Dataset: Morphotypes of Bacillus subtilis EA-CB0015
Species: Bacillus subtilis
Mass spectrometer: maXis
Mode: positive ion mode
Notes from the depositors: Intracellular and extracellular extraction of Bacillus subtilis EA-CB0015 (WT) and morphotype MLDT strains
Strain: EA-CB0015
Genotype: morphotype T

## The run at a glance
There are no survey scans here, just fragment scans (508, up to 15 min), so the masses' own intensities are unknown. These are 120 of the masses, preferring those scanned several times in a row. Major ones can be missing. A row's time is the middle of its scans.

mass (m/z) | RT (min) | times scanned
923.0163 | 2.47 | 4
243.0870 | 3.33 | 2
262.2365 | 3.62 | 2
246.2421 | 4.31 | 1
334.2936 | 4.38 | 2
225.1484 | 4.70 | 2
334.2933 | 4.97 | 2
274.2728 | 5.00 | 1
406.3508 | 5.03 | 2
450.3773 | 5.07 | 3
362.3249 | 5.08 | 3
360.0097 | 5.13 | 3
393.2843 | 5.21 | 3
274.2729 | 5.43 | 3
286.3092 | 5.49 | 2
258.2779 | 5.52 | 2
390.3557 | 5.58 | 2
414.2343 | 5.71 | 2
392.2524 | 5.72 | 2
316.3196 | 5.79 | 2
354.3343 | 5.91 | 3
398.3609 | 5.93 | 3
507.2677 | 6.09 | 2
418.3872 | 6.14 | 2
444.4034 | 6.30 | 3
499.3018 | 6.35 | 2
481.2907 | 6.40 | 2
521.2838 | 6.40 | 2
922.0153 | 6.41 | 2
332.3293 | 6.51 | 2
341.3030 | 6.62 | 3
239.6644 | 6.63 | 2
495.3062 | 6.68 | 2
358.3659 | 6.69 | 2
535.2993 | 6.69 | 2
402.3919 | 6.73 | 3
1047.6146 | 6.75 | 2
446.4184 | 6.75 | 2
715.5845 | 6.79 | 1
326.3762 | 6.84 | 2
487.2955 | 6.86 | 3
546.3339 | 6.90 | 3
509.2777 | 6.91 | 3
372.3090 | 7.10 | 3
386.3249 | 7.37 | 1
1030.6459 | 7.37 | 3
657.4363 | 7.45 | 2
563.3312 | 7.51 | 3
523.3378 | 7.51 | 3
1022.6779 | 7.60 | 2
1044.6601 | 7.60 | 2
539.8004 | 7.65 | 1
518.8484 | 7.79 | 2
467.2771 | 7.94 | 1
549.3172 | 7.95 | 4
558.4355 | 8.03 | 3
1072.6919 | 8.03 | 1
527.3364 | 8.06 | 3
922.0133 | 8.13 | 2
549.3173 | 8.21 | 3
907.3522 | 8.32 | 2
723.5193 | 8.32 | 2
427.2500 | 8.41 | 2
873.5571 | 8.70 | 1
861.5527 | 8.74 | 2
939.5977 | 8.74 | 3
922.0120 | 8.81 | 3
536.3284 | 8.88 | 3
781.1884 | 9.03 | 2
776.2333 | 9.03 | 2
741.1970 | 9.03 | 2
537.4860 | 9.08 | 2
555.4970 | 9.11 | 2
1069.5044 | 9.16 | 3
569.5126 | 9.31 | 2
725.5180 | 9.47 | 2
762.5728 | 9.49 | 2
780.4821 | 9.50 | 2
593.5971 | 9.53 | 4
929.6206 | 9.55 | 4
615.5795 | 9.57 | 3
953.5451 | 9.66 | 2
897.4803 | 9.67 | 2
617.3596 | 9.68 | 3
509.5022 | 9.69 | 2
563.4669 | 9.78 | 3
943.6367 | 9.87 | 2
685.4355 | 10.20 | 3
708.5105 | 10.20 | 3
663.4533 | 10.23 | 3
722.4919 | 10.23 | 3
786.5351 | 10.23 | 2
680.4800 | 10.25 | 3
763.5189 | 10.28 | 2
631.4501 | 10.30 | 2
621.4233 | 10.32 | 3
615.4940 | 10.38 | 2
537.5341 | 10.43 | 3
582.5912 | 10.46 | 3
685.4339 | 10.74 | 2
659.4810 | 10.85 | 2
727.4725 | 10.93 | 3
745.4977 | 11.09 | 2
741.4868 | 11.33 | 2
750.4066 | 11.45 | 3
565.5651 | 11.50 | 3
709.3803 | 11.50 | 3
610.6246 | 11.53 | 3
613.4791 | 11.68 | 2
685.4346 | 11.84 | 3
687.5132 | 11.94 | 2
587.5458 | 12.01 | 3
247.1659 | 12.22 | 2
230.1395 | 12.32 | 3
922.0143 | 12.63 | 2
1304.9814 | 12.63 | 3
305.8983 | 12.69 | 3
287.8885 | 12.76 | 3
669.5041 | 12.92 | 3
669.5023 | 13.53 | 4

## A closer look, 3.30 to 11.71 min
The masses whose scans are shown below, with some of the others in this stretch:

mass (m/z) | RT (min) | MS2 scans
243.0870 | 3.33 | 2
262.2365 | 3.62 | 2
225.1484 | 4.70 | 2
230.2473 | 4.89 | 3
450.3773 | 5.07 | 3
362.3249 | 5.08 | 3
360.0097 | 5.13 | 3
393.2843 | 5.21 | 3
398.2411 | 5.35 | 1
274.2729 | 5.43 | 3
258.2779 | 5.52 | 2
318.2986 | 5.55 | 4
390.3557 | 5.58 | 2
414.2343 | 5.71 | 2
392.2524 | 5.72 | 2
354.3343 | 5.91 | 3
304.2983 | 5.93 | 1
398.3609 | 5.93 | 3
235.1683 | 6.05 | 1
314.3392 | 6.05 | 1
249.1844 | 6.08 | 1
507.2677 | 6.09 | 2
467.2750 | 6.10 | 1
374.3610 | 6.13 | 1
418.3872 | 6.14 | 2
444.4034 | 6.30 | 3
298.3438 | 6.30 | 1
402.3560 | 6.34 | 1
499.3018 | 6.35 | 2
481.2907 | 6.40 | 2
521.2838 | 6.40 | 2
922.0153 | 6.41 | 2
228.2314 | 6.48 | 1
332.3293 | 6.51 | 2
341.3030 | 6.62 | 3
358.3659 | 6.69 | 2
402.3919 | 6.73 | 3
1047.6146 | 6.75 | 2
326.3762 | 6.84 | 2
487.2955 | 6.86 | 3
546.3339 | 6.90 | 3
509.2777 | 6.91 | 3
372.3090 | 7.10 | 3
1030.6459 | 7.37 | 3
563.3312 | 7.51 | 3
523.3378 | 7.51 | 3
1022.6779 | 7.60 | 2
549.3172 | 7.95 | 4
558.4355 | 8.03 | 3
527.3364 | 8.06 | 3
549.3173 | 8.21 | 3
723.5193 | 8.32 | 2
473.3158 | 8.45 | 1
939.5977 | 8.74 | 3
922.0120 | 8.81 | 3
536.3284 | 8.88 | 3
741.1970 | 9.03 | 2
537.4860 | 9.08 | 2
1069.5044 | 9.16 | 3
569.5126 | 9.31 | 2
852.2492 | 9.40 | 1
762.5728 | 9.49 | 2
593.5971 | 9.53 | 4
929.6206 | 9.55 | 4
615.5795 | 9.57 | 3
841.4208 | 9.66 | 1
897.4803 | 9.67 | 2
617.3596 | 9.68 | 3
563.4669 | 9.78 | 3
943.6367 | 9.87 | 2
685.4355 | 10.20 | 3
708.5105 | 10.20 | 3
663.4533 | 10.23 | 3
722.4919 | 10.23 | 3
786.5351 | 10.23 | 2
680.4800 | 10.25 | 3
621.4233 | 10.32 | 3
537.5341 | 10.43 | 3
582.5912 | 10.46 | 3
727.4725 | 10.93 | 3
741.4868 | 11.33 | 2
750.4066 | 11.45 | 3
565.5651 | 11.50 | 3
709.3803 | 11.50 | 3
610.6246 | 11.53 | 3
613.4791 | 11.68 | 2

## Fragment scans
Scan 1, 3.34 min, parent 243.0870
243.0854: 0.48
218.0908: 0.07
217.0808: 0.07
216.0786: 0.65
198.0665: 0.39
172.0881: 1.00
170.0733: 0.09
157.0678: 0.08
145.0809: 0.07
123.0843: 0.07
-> C12H10N4O2, seen as [M+H]+. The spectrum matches lumichrome, Cc1cc2nc3[nH]c(=O)[nH]c(=O)c3nc2cc1C (MSI level 2).
Peak assignments: 216.0786 C11H10N3O2+; 198.0665 C11H8N3O+; 172.0881 C10H10N3+

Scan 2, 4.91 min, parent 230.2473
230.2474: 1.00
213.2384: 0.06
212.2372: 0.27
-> Ion C14H32NO+, likely [M+H]+ of C14H31NO; structure open.
Peak assignments: 230.2474 C14H32NO+ (precursor); 212.2372 C14H30N+

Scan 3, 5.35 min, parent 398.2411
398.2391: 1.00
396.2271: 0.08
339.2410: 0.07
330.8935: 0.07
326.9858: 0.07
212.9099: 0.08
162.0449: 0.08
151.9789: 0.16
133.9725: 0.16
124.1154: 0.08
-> Tentative composition C21H33N3NaO3+. Another ion of the same compound would help confirm this.

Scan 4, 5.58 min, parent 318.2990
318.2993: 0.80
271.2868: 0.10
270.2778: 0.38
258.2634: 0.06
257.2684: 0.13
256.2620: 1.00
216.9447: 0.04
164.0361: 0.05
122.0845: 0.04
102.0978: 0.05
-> The ion is C18H40NO3+.
Candidates for C18H39NO3 [M+H]+, with the chance of each: N,N-bis(2-hydroxyethyl)tetradecan-1-amine oxide, CCCCCCCCCCCCCC[N+]([O-])(CCO)CCO (14%); other (86%)
Peak assignments: 318.2993 C18H40NO3+ (precursor); 270.2778 C17H36NO+; 256.2620 C16H34NO+

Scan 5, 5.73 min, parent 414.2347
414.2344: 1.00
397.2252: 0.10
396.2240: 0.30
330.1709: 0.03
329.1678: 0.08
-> Ion C21H33N3NaO4+, likely [M+Na]+ of C21H33N3O4; structure open. Another ion of the same compound would help confirm this.
Peak assignments: 414.2344 C21H33N3NaO4+ (precursor); 396.2240 C21H31N3NaO3+

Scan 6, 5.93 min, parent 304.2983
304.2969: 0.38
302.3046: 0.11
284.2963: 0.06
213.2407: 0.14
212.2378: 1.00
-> The ion is C21H38N+. Likely class: Benzene and substituted derivatives. A better scan would help confirm this.
Peak assignments: 212.2378 C14H30N+

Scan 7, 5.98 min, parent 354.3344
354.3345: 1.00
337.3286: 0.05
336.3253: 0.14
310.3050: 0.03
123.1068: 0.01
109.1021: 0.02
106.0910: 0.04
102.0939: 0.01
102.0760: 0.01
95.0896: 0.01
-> Tentative composition C22H44NO2+. A better scan would help confirm this.
Peak assignments: 354.3345 C22H44NO2+ (precursor); 336.3253 C22H42NO+; 109.1021 C8H13+

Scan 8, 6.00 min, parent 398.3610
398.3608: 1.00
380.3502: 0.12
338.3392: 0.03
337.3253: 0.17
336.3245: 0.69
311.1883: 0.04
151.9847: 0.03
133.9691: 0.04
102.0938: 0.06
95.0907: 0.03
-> Ion C24H48NO3+, likely [M+H]+ of C24H47NO3; structure open.
Candidates for C24H47NO3 [M+H]+, with the chance of each: CCCCCC=CCC=CCCCCCCCCN(CCO)CCOCCO (46%); other (54%)
Peak assignments: 398.3608 C24H48NO3+ (precursor); 380.3502 C24H46NO2+; 336.3245 C22H42NO+

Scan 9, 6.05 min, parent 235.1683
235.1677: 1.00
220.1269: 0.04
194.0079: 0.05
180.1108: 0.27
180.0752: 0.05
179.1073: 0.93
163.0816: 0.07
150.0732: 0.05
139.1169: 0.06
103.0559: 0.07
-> Tentatively 3,5-Ditert-butyl-4-hydroxybenzaldehyde, CC(C)(C)c1cc(C=O)cc(C(C)(C)C)c1O (C15H22O2, [M+H]+). A better scan would help confirm this.
Candidates for C15H22O2 [M+H]+, with the chance of each: 3,5-Ditert-butyl-4-hydroxybenzaldehyde, CC(C)(C)c1cc(C=O)cc(C(C)(C)C)c1O (68%); 3,5-Di-tert-butylsalicylaldehyde, CC(C)(C)c1cc(C=O)c(O)c(C(C)(C)C)c1 (17%); other (15%)
Peak assignments: 235.1677 C15H23O2+ (precursor); 179.1073 C11H15O2+; 103.0559 C8H7+

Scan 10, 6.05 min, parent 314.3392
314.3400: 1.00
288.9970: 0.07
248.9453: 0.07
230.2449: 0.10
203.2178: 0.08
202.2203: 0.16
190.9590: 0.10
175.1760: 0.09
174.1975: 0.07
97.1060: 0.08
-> Tentative composition C20H44NO+. A better scan would help confirm this.

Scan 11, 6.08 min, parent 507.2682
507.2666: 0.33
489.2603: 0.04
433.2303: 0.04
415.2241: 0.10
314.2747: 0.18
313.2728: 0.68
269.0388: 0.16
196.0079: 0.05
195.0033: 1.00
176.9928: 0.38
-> Probably LPG 16:0, C22H45O9P, as [M+Na]+.
Peak assignments: 507.2666 C22H45NaO9P+ (precursor); 489.2603 C22H43NaO8P+; 433.2303 C19H39NaO7P+; 313.2728 C19H37O3+; 195.0033 C3H9NaO6P+; 176.9928 C3H7NaO5P+

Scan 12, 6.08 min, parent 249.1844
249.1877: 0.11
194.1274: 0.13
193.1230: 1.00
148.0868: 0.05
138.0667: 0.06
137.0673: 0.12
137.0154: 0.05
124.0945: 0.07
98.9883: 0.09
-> Tentatively 3',5'-Bis(tert-butyl)-4'-hydroxyacetophenone, CC(=O)c1cc(C(C)(C)C)c(O)c(C(C)(C)C)c1 (C16H24O2, [M+H]+). A better scan would help confirm this.
Candidates for C16H24O2 [M+H]+, with the chance of each: 3',5'-Bis(tert-butyl)-4'-hydroxyacetophenone, CC(=O)c1cc(C(C)(C)C)c(O)c(C(C)(C)C)c1 (62%); other (38%)
Peak assignments: 249.1877 C16H25O2+ (precursor); 193.1230 C12H17O2+

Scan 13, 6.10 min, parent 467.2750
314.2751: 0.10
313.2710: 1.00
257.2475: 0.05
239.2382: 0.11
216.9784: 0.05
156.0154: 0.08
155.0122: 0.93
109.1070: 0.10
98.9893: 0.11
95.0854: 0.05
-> Tentative composition C22H44O8P+. Another ion of the same compound would help confirm this.

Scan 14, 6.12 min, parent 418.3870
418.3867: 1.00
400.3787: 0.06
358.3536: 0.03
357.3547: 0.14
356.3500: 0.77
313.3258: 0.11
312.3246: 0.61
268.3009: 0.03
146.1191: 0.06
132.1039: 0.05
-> Tentative composition C24H52NO4+. A better scan would help confirm this.

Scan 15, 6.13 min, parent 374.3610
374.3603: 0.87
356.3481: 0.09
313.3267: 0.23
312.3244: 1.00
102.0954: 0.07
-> Tentative composition C22H48NO3+. Another ion of the same compound would help confirm this.
Peak assignments: 374.3603 C22H48NO3+ (precursor); 312.3244 C20H42NO+

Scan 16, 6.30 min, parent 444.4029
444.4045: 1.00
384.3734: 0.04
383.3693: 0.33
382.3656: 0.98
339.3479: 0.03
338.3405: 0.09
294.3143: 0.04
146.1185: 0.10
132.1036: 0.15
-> [M+H]+ of C26H53NO4; a weak lead is CCCCCCCCC=CCCCCCCCCN(CCOCCO)CCOCCO or something close to it.
Peak assignments: 444.4045 C26H54NO4+ (precursor); 382.3656 C24H48NO2+; 338.3405 C22H44NO+; 146.1185 C7H16NO2+; 132.1036 C6H14NO2+

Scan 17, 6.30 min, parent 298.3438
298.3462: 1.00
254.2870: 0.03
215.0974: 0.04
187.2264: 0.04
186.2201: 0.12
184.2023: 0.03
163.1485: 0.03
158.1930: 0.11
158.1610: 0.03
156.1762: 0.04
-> Tentative composition C20H44N+. A better scan would help confirm this.

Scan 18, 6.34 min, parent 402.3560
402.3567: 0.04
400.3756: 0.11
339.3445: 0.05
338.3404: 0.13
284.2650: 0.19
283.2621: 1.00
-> [M]+ of C23H48NO4; a weak lead is 2-hexadecanoyloxyethyl-bis(2-hydroxyethyl)-methylazanium, CCCCCCCCCCCCCCCC(=O)OCC[N+](C)(CCO)CCO or something close to it. A better scan would help confirm this.
Peak assignments: 402.3567 C23H48NO4+ (precursor); 338.3404 C22H44NO+; 283.2621 C18H35O2+

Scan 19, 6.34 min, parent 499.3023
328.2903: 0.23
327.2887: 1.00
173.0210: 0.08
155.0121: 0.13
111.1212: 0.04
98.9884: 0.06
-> A weak lead: LPG 17:0, C23H47O9P, [M+H]+.
Peak assignments: 327.2887 C20H39O3+; 173.0210 C3H10O6P+

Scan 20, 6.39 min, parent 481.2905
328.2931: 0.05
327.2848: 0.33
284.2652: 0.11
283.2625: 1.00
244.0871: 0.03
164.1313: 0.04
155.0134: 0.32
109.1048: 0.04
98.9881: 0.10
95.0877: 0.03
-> Tentative composition C23H46O8P+. A better scan would help confirm this.
Peak assignments: 283.2625 C18H35O2+

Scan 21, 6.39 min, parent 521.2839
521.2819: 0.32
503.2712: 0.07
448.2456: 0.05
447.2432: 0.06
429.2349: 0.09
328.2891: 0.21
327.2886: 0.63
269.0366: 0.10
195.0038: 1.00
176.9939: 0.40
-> Comes out with scan 19, and together they fit one molecule, C23H47O9P, as [M+H]+ there and [M+Na]+ here. A weak lead: LPG 17:0, C23H47O9P, [M+Na]+. Another ion of the same compound would help confirm this.
Peak assignments: 521.2819 C23H47NaO9P+ (precursor); 503.2712 C23H45NaO8P+; 429.2349 C20H39NaO6P+; 327.2886 C20H39O3+; 195.0038 C3H9NaO6P+

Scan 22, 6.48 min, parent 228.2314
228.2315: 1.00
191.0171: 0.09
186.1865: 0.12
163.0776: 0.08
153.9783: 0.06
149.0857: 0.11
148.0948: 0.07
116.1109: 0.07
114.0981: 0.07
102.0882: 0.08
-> The ion is C14H30NO+. A better scan would help confirm this.

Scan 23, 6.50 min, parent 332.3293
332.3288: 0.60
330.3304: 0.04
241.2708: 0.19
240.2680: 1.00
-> Benzyl-dimethyl-tetradecylammonium, CCCCCCCCCCCCCC[N+](C)(C)Cc1ccccc1 or a close isomer (C23H42N, [M]+).
Peak assignments: 332.3288 C23H42N+ (precursor); 240.2680 C16H34N+

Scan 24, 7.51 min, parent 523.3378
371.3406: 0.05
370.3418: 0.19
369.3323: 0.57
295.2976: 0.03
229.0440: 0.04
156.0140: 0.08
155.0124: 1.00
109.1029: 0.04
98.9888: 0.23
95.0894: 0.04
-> Probably LPG 20:0, C26H53O9P, as [M+H-H2O]+.
Peak assignments: 109.1029 C8H13+

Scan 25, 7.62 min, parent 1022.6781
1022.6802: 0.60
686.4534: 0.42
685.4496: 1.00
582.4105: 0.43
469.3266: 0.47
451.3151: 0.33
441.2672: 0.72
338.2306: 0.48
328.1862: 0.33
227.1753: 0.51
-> Tentative: Surfactin B (C52H91N7O13, [M+H]+), CC(C)CCCCCCCCC1CC(=O)NC(CCC(=O)O)C(=O)NC(CC(C)C)C(=O)NC(CC(C)C)C(=O)NC(C(C)C)C(=O)NC(CC(=O)O)C(=O)NC(CC(C)C)C(=O)NC(CC(C)C)C(=O)O1, or a close isomer. The spectrum does not place double bonds or branches.
Peak assignments: 1022.6802 C52H92N7O13+ (precursor); 227.1753 C12H23N2O2+

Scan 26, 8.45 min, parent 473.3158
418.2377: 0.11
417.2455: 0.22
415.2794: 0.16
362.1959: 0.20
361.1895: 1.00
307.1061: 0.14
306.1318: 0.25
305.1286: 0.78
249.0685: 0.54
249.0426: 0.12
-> The ion is C29H46O3P+. A better scan would help confirm this.

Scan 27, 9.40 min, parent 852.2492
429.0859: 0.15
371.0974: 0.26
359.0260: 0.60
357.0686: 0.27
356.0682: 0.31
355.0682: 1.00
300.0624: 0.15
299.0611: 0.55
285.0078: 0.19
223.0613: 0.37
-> Reads as siloxane background ion.

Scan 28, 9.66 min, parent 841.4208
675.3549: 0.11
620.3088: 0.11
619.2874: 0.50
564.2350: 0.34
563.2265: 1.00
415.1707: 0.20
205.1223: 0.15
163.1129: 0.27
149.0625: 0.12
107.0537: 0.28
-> Tentatively CC(C)(C)c1cc(CCC(=O)OCC(COC(=O)CCc2ccc(O)cc2)(COC(=O)CCc2ccc(O)cc2)COC(=O)CCc2ccc(O)cc2)cc(C(C)(C)C)c1O (C49H60O12, [M+H]+). Likely class: Carboxylic acids and derivatives.
Candidates for C49H60O12 [M+H]+, with the chance of each: CC(C)(C)c1cc(CCC(=O)OCC(COC(=O)CCc2ccc(O)cc2)(COC(=O)CCc2ccc(O)cc2)COC(=O)CCc2ccc(O)cc2)cc(C(C)(C)C)c1O (61%); other (39%)
Peak assignments: 619.2874 C36H43O9+; 563.2265 C32H35O9+; 415.1707 C30H23O2+; 205.1223 C13H17O2+; 163.1129 C11H15O+

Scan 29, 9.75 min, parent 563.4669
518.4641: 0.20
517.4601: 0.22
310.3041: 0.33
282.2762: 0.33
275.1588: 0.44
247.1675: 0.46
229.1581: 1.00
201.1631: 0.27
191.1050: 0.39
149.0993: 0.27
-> The ion is C35H63O5+. A better scan would help confirm this.

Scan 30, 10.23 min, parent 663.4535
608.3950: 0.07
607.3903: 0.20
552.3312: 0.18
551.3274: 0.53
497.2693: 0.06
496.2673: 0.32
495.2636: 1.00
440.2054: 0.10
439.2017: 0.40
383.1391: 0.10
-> [M+H]+, C42H63O4P, CC(C)(C)c1ccc(OP(=O)(Oc2ccc(C(C)(C)C)cc2C(C)(C)C)Oc2ccc(C(C)(C)C)cc2C(C)(C)C)c(C(C)(C)C)c1, Tris(2,4-di-tert-butylphenyl)phosphate [level 2].
Peak assignments: 607.3903 C38H56O4P+; 551.3274 C34H48O4P+; 495.2636 C30H40O4P+; 439.2017 C26H32O4P+; 383.1391 C22H24O4P+

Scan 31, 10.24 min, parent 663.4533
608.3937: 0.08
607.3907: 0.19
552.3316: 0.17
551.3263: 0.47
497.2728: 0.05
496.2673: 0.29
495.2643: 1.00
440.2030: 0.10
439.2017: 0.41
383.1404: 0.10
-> Tris(2,4-di-tert-butylphenyl)phosphate, C42H63O4P, [M+H]+, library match (level 2). SMILES CC(C)(C)c1ccc(OP(=O)(Oc2ccc(C(C)(C)C)cc2C(C)(C)C)Oc2ccc(C(C)(C)C)cc2C(C)(C)C)c(C(C)(C)C)c1.
Peak assignments: 607.3907 C38H56O4P+; 551.3263 C34H48O4P+; 495.2643 C30H40O4P+; 439.2017 C26H32O4P+; 383.1404 C22H24O4P+

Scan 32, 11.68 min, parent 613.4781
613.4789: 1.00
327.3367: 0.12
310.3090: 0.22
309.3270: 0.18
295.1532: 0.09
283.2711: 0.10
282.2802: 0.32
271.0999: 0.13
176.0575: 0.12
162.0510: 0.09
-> Tentative formulas, best first: C34H65N2O7+ 0.09.

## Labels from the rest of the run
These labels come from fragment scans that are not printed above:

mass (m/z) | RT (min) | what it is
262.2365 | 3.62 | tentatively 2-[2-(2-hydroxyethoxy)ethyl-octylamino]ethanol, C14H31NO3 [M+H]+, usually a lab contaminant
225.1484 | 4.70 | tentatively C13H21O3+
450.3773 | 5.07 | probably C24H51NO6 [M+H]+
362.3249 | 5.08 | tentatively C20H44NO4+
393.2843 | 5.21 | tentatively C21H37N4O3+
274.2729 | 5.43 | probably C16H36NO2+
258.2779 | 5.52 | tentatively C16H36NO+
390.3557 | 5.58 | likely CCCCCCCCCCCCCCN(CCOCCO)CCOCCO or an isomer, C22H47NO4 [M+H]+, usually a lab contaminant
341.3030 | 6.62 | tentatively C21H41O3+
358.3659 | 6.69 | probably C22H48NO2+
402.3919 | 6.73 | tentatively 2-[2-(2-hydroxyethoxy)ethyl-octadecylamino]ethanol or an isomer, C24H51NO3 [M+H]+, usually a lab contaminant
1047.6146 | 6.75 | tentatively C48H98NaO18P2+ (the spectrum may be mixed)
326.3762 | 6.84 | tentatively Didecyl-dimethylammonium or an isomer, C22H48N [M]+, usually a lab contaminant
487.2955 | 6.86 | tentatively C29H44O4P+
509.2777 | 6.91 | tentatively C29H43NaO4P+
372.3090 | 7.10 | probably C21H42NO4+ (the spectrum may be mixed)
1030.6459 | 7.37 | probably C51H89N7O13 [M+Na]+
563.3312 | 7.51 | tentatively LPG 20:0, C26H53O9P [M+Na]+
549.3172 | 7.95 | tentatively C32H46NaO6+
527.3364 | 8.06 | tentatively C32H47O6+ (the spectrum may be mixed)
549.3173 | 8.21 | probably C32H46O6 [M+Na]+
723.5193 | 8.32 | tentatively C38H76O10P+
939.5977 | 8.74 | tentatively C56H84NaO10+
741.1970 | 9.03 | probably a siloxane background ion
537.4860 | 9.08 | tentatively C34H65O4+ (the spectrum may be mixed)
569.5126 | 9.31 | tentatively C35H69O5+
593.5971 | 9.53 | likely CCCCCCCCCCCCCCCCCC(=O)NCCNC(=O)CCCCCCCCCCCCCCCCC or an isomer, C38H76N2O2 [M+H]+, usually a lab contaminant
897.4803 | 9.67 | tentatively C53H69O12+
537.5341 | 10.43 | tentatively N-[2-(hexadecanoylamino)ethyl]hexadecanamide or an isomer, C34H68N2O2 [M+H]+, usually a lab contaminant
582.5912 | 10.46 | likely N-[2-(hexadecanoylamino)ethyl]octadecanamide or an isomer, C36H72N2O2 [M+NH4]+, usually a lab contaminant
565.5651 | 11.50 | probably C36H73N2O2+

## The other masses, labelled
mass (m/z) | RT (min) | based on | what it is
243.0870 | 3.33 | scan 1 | putatively lumichrome, C12H10N4O2 [M+H]+
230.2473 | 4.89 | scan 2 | probably C14H31NO [M+H]+
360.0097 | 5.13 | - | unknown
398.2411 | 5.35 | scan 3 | tentatively C21H33N3NaO3+
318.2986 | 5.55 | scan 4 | C18H40NO3+
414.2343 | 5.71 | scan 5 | probably C21H33N3O4 [M+Na]+
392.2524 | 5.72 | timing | probably [M+H]+ of the molecule that gives 414.2343 (C21H33N3O4)
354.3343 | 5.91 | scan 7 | tentatively C22H44NO2+
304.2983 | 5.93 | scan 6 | probably C21H38N+
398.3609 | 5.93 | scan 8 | probably C24H47NO3 [M+H]+
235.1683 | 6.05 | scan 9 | tentatively 3,5-Ditert-butyl-4-hydroxybenzaldehyde, C15H22O2 [M+H]+, usually a lab contaminant
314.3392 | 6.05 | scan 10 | tentatively C20H44NO+
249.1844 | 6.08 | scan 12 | tentatively 3',5'-Bis(tert-butyl)-4'-hydroxyacetophenone, C16H24O2 [M+H]+, usually a lab contaminant
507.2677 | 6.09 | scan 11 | likely LPG 16:0, C22H45O9P [M+Na]+
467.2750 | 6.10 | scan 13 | tentatively C22H44O8P+
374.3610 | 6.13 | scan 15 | tentatively C22H48NO3+
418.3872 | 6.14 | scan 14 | tentatively C24H52NO4+
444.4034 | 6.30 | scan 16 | tentatively CCCCCCCCC=CCCCCCCCCN(CCOCCO)CCOCCO or an isomer, C26H53NO4 [M+H]+, usually a lab contaminant
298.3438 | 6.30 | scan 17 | tentatively C20H44N+
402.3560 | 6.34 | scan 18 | tentatively 2-hexadecanoyloxyethyl-bis(2-hydroxyethyl)-methylazanium or an isomer, C23H48NO4 [M]+, usually a lab contaminant
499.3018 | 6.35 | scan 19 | tentatively LPG 17:0, C23H47O9P [M+H]+
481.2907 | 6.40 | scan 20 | tentatively C23H46O8P+
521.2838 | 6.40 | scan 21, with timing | probably [M+Na]+ of the molecule that gives 499.3018 (tentatively LPG 17:0)
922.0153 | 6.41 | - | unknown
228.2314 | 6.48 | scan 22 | probably C14H30NO+
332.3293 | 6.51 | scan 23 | Benzyl-dimethyl-tetradecylammonium or an isomer, C23H42N [M]+, usually a lab contaminant
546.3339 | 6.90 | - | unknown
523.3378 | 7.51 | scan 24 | likely LPG 20:0, C26H53O9P [M+H-H2O]+
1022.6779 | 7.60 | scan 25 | tentatively Surfactin B or an isomer, C52H91N7O13 [M+H]+
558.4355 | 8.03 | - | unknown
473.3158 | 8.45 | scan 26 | probably C29H46O3P+
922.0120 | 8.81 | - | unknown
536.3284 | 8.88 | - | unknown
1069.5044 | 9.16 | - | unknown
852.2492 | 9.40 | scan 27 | probably a siloxane background ion
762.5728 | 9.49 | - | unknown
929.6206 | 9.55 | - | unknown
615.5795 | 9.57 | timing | probably [M+Na]+ of the molecule that gives 593.5971 (C38H76N2O2), usually a lab contaminant
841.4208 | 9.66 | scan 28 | tentatively CC(C)(C)c1cc(CCC(=O)OCC(COC(=O)CCc2ccc(O)cc2)(COC(=O)CCc2ccc(O)cc2)COC(=O)CCc2ccc(O)cc2)cc(C(C)(C)C)c1O, C49H60O12 [M+H]+, usually a lab contaminant
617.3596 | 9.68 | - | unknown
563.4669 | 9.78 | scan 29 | probably C35H63O5+
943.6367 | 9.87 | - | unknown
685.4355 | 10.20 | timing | probably [M+Na]+ of the molecule that gives 663.4533 (putatively Tris(2,4-di-tert-butylphenyl)phosphate), usually a lab contaminant
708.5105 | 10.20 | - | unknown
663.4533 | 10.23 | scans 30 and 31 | putatively Tris(2,4-di-tert-butylphenyl)phosphate, C42H63O4P [M+H]+, usually a lab contaminant
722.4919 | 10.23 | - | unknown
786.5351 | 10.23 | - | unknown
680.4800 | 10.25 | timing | probably [M+NH4]+ of the molecule that gives 663.4533 (putatively Tris(2,4-di-tert-butylphenyl)phosphate), usually a lab contaminant
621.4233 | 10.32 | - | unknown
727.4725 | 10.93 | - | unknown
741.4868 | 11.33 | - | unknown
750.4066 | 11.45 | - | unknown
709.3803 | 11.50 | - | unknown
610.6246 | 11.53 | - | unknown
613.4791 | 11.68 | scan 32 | unknown

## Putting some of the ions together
- At 5.71 min, 2 masses probably come from one molecule, C21H33N3O4: 414.2343 [M+Na]+ and 392.2524 [M+H]+.
- At 6.35 min, 2 masses probably come from one molecule, tentatively LPG 17:0 (C23H47O9P): 499.3018 [M+H]+ and 521.2838 [M+Na]+.
- At 9.53 min, 2 masses probably come from one molecule, likely CCCCCCCCCCCCCCCCCC(=O)NCCNC(=O)CCCCCCCCCCCCCCCCC or an isomer (C38H76N2O2), usually a lab contaminant: 593.5971 [M+H]+ and 615.5795 [M+Na]+.
- At 10.23 min, 3 masses probably come from one molecule, putatively Tris(2,4-di-tert-butylphenyl)phosphate (C42H63O4P), usually a lab contaminant: 663.4533 [M+H]+, 685.4355 [M+Na]+ and 680.4800 [M+NH4]+.